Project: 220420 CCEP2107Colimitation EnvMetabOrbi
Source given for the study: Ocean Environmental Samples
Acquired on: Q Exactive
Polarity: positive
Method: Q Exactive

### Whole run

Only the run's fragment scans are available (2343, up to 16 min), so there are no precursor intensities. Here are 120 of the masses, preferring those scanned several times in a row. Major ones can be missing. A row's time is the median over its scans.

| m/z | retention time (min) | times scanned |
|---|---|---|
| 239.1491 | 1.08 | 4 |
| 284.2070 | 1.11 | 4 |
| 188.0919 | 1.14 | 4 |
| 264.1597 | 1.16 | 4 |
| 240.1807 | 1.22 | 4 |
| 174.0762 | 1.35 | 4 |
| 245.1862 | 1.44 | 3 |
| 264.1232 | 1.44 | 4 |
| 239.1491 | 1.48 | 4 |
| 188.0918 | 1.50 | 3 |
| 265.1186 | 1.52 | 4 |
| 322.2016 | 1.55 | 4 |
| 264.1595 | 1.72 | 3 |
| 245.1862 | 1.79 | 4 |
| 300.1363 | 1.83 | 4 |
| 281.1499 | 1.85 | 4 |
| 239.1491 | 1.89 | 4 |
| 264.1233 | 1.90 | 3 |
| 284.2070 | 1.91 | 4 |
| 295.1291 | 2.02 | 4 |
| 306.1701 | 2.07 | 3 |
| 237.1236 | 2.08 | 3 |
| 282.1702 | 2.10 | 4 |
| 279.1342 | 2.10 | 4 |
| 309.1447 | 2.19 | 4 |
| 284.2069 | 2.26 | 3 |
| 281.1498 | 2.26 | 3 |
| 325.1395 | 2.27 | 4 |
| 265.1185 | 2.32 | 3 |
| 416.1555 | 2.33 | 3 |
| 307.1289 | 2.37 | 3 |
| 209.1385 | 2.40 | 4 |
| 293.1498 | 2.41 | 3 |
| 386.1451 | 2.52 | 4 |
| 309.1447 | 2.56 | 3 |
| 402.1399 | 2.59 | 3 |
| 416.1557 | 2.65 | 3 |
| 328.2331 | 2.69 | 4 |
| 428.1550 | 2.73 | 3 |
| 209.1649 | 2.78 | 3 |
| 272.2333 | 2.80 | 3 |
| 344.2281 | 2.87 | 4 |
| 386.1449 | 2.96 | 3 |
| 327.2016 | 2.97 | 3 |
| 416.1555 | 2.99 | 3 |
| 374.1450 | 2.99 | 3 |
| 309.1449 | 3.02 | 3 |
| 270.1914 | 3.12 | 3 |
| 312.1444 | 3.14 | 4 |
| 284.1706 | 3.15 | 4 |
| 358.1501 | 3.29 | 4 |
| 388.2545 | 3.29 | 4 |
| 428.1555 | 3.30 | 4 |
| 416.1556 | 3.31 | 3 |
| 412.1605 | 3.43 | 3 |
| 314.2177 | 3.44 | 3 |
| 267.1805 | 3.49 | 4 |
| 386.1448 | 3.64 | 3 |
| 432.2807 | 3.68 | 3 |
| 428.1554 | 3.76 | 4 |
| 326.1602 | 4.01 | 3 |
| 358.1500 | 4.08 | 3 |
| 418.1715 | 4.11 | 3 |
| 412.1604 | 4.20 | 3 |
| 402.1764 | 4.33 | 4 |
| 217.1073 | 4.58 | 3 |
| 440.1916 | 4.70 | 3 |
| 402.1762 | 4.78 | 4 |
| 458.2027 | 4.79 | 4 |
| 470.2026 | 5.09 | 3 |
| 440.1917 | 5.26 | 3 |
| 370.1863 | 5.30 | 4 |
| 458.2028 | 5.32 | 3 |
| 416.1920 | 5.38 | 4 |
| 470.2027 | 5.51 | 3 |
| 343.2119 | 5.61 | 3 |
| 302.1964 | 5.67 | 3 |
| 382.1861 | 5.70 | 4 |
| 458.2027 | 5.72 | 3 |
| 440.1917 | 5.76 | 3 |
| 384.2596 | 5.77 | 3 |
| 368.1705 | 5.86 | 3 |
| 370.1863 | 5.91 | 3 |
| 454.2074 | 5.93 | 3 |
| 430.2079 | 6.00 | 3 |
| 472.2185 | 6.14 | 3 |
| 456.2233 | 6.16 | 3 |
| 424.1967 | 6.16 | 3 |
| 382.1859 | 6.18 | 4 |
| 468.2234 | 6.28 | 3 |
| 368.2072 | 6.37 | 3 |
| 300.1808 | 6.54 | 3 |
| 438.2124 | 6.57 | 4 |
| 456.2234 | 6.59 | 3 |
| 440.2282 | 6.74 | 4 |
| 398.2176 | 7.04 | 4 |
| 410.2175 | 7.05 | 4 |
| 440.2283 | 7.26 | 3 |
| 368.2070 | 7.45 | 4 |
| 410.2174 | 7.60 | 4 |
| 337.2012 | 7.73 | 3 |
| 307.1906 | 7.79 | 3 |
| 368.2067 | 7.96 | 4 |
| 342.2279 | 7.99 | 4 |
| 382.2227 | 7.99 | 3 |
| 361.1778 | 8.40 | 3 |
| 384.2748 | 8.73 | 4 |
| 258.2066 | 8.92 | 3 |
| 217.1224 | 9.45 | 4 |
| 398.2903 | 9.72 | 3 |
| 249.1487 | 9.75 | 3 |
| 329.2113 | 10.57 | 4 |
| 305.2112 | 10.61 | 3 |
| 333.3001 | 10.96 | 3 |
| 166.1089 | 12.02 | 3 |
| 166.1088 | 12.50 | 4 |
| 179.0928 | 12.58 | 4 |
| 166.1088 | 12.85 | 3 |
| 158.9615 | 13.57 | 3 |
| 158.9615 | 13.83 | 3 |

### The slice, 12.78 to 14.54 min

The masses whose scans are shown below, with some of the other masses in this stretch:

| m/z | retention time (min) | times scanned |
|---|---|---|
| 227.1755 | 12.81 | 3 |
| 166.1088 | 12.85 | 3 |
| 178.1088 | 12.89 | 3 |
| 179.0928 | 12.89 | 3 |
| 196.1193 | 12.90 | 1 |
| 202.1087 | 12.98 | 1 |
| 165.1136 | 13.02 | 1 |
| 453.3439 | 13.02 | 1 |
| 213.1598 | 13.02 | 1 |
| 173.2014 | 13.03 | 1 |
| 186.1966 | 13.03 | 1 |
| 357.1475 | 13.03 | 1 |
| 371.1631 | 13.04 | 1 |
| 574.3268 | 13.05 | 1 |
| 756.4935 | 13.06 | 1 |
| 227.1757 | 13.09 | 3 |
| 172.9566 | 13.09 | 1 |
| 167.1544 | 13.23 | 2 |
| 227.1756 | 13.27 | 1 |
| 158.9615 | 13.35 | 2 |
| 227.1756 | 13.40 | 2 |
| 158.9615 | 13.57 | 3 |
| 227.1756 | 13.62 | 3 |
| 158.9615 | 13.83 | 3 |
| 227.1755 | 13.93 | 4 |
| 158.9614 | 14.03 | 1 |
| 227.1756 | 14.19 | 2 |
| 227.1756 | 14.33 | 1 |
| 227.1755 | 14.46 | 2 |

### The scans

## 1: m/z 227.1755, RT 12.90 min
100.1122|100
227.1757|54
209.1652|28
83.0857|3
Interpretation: The ion is C12H23N2O2+. Estimated probability 1.00.
Peak assignments: 100.1122 C6H14N+; 209.1652 C12H21N2O+ (H2O lost); 227.1757 C12H23N2O2+ precursor

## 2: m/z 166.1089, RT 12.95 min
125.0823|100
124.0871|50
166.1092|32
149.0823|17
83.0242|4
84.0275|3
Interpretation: The ion is C7H12N5+. Estimated probability 1.00.
Peak assignments: 124.0871 C6H10N3+ (CH2N2 lost); 125.0823 C5H9N4+ (C2H3N lost); 149.0823 C7H9N4+ (NH3 lost); 166.1092 C7H12N5+ precursor

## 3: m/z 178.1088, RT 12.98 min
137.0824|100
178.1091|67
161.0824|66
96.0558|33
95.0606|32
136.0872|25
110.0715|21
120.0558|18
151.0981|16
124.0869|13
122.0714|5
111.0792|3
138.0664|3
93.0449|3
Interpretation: The ion is C8H12N5+. Estimated probability 1.00.
Peak assignments: 95.0606 C5H7N2+ (C3H5N3 lost); 96.0558 C4H6N3+ (C4H6N2 lost); 110.0715 C5H8N3+ (C3H4N2 lost); 120.0558 C6H6N3+ (C2H6N2 lost); 122.0714 C6H8N3+ (C2H4N2 lost); 124.0869 C6H10N3+ (C2H2N2 lost); 136.0872 C7H10N3+ (CH2N2 lost); 137.0824 C6H9N4+ (C2H3N lost); 151.0981 C7H11N4+ (HCN lost); 161.0824 C8H9N4+ (NH3 lost); 178.1091 C8H12N5+ precursor

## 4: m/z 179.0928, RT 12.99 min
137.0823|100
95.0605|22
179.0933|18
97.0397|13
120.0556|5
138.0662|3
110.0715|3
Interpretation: The ion is C8H11N4O+. Estimated probability 0.96.
Peak assignments: 95.0605 C5H7N2+ (C3H4N2O lost); 97.0397 C4H5N2O+ (C4H6N2 lost); 120.0556 C6H6N3+ (C2H5NO lost); 137.0823 C6H9N4+ (C2H2O lost); 179.0933 C8H11N4O+ precursor

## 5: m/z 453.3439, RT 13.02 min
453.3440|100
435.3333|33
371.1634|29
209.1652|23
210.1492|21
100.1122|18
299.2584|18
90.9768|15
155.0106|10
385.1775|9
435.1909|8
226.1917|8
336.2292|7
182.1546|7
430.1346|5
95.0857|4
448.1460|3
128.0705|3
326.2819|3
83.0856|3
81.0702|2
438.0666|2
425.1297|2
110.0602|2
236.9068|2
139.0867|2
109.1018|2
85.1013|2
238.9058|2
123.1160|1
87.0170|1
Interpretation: The ion is C24H45N4O4+. Estimated probability 0.95. Class: Lactams.
Peak assignments: 81.0702 C6H9+; 83.0856 C6H11+; 85.1013 C6H13+; 95.0857 C7H11+; 100.1122 C6H14N+; 109.1018 C8H13+; 110.0602 C6H8NO+; 123.1160 C9H15+; 128.0705 C6H10NO2+; 139.0867 C7H11N2O+; 182.1546 C11H20NO+; 209.1652 C12H21N2O+; 210.1492 C12H20NO2+; 226.1917 C12H24N3O+; 299.2584 C18H35O3+; 336.2292 C18H30N3O3+; 435.3333 C24H43N4O3+ (H2O lost); 453.3440 C24H45N4O4+ precursor

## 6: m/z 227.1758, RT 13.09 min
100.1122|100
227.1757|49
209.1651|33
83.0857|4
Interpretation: The ion is C12H23N2O2+. Estimated probability 1.00.
Peak assignments: 83.0857 C6H11+; 100.1122 C6H14N+; 209.1651 C12H21N2O+ (H2O lost); 227.1757 C12H23N2O2+ precursor

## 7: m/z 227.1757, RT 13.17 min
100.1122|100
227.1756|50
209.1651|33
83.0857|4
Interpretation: The ion is C12H23N2O2+. Estimated probability 1.00.
Peak assignments: 83.0857 C6H11+; 100.1122 C6H14N+; 209.1651 C12H21N2O+ (H2O lost); 227.1756 C12H23N2O2+ precursor

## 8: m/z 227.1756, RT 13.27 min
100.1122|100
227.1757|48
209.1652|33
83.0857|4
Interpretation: The ion is C12H23N2O2+. Estimated probability 1.00.
Peak assignments: 83.0857 C6H11+; 100.1122 C6H14N+; 209.1652 C12H21N2O+ (H2O lost); 227.1757 C12H23N2O2+ precursor

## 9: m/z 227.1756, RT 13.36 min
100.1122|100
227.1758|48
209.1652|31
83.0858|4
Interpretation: The ion is C12H23N2O2+. Estimated probability 1.00.
Peak assignments: 100.1122 C6H14N+; 209.1652 C12H21N2O+ (H2O lost); 227.1758 C12H23N2O2+ precursor

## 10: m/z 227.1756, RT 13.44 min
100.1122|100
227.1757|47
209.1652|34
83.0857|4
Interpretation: The ion is C12H23N2O2+. Estimated probability 1.00.
Peak assignments: 100.1122 C6H14N+; 209.1652 C12H21N2O+ (H2O lost); 227.1757 C12H23N2O2+ precursor

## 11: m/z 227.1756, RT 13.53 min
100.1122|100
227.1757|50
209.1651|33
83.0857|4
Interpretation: The ion is C12H23N2O2+. Estimated probability 1.00.
Peak assignments: 100.1122 C6H14N+; 209.1651 C12H21N2O+ (H2O lost); 227.1757 C12H23N2O2+ precursor

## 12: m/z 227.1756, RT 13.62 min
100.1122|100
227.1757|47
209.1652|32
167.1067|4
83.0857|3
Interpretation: The ion is C12H23N2O2+. Estimated probability 1.00.
Peak assignments: 100.1122 C6H14N+; 209.1652 C12H21N2O+ (H2O lost); 227.1757 C12H23N2O2+ precursor

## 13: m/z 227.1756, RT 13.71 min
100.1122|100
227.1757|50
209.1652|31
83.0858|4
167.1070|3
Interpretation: The ion is C12H23N2O2+. Estimated probability 1.00.
Peak assignments: 100.1122 C6H14N+; 209.1652 C12H21N2O+ (H2O lost); 227.1757 C12H23N2O2+ precursor

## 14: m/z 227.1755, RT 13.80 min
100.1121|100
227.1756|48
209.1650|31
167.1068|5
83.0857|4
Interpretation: The ion is C12H23N2O2+. Estimated probability 1.00.
Peak assignments: 100.1121 C6H14N+; 167.1068 C10H15O2+ (C2H8N2 lost); 209.1650 C12H21N2O+ (H2O lost); 227.1756 C12H23N2O2+ precursor

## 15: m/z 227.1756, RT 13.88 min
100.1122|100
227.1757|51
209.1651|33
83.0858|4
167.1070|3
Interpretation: The ion is C12H23N2O2+. Estimated probability 1.00.
Peak assignments: 83.0858 C6H11+; 100.1122 C6H14N+; 209.1651 C12H21N2O+ (H2O lost); 227.1757 C12H23N2O2+ precursor

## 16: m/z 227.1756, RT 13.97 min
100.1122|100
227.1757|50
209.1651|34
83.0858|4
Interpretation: The ion is C12H23N2O2+. Estimated probability 1.00.
Peak assignments: 100.1122 C6H14N+; 209.1651 C12H21N2O+ (H2O lost); 227.1757 C12H23N2O2+ precursor

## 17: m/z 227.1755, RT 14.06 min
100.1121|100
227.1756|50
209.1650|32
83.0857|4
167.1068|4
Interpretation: The ion is C12H23N2O2+. Estimated probability 1.00.
Peak assignments: 83.0857 C6H11+; 100.1121 C6H14N+; 209.1650 C12H21N2O+ (H2O lost); 227.1756 C12H23N2O2+ precursor

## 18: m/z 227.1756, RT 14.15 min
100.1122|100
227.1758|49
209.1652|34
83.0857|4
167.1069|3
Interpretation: The ion is C12H23N2O2+. Estimated probability 1.00.
Peak assignments: 100.1122 C6H14N+; 209.1652 C12H21N2O+ (H2O lost); 227.1758 C12H23N2O2+ precursor

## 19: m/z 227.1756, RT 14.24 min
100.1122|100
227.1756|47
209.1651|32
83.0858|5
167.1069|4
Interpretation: The ion is C12H23N2O2+. Estimated probability 1.00.
Peak assignments: 83.0858 C6H11+; 100.1122 C6H14N+; 209.1651 C12H21N2O+ (H2O lost); 227.1756 C12H23N2O2+ precursor

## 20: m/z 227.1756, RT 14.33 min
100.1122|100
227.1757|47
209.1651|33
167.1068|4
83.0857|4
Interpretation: The ion is C12H23N2O2+. Estimated probability 1.00.
Peak assignments: 100.1122 C6H14N+; 167.1068 C10H15O2+ (C2H8N2 lost); 209.1651 C12H21N2O+ (H2O lost); 227.1757 C12H23N2O2+ precursor

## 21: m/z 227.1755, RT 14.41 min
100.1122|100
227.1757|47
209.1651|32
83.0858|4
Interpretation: The ion is C12H23N2O2+. Estimated probability 1.00.
Peak assignments: 100.1122 C6H14N+; 209.1651 C12H21N2O+ (H2O lost); 227.1757 C12H23N2O2+ precursor

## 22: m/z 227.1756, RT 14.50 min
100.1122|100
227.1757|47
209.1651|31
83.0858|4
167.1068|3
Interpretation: The ion is C12H23N2O2+. Estimated probability 1.00.
Peak assignments: 83.0858 C6H11+; 100.1122 C6H14N+; 209.1651 C12H21N2O+ (H2O lost); 227.1757 C12H23N2O2+ precursor

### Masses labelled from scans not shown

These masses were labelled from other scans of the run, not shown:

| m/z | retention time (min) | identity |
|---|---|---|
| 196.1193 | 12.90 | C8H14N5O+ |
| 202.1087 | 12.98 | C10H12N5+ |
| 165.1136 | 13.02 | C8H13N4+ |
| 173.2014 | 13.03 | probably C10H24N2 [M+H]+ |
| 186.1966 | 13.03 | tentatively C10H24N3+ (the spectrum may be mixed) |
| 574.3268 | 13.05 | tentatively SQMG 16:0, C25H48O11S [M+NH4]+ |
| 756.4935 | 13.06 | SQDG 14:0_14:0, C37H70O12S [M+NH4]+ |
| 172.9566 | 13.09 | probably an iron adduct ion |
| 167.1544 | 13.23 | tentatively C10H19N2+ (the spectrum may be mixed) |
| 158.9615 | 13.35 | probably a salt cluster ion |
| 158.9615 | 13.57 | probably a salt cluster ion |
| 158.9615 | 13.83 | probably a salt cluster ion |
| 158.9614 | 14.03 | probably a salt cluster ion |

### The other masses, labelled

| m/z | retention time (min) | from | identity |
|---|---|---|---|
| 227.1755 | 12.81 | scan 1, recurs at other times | C12H23N2O2+ (perhaps background, or a peak's tail) |
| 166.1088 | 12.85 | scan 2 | C7H12N5+ |
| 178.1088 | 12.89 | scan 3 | C8H12N5+ |
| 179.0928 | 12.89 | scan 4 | C8H11N4O+ |
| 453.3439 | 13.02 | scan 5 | C24H45N4O4+ |
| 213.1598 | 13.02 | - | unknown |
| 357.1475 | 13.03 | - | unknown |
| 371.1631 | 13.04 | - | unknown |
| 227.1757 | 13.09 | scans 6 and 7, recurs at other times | C12H23N2O2+ (perhaps background, or a peak's tail) |
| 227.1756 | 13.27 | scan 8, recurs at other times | C12H23N2O2+ (perhaps background, or a peak's tail) |
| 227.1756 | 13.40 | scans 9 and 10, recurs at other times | C12H23N2O2+ (perhaps background, or a peak's tail) |
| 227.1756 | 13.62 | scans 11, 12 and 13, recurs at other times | C12H23N2O2+ (perhaps background, or a peak's tail) |
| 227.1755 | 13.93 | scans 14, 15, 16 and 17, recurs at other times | C12H23N2O2+ (perhaps background, or a peak's tail) |
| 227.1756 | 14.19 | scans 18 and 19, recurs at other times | C12H23N2O2+ (perhaps background, or a peak's tail) |
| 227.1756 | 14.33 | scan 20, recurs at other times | C12H23N2O2+ (perhaps background, or a peak's tail) |
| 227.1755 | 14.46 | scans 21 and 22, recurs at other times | C12H23N2O2+ (perhaps background, or a peak's tail) |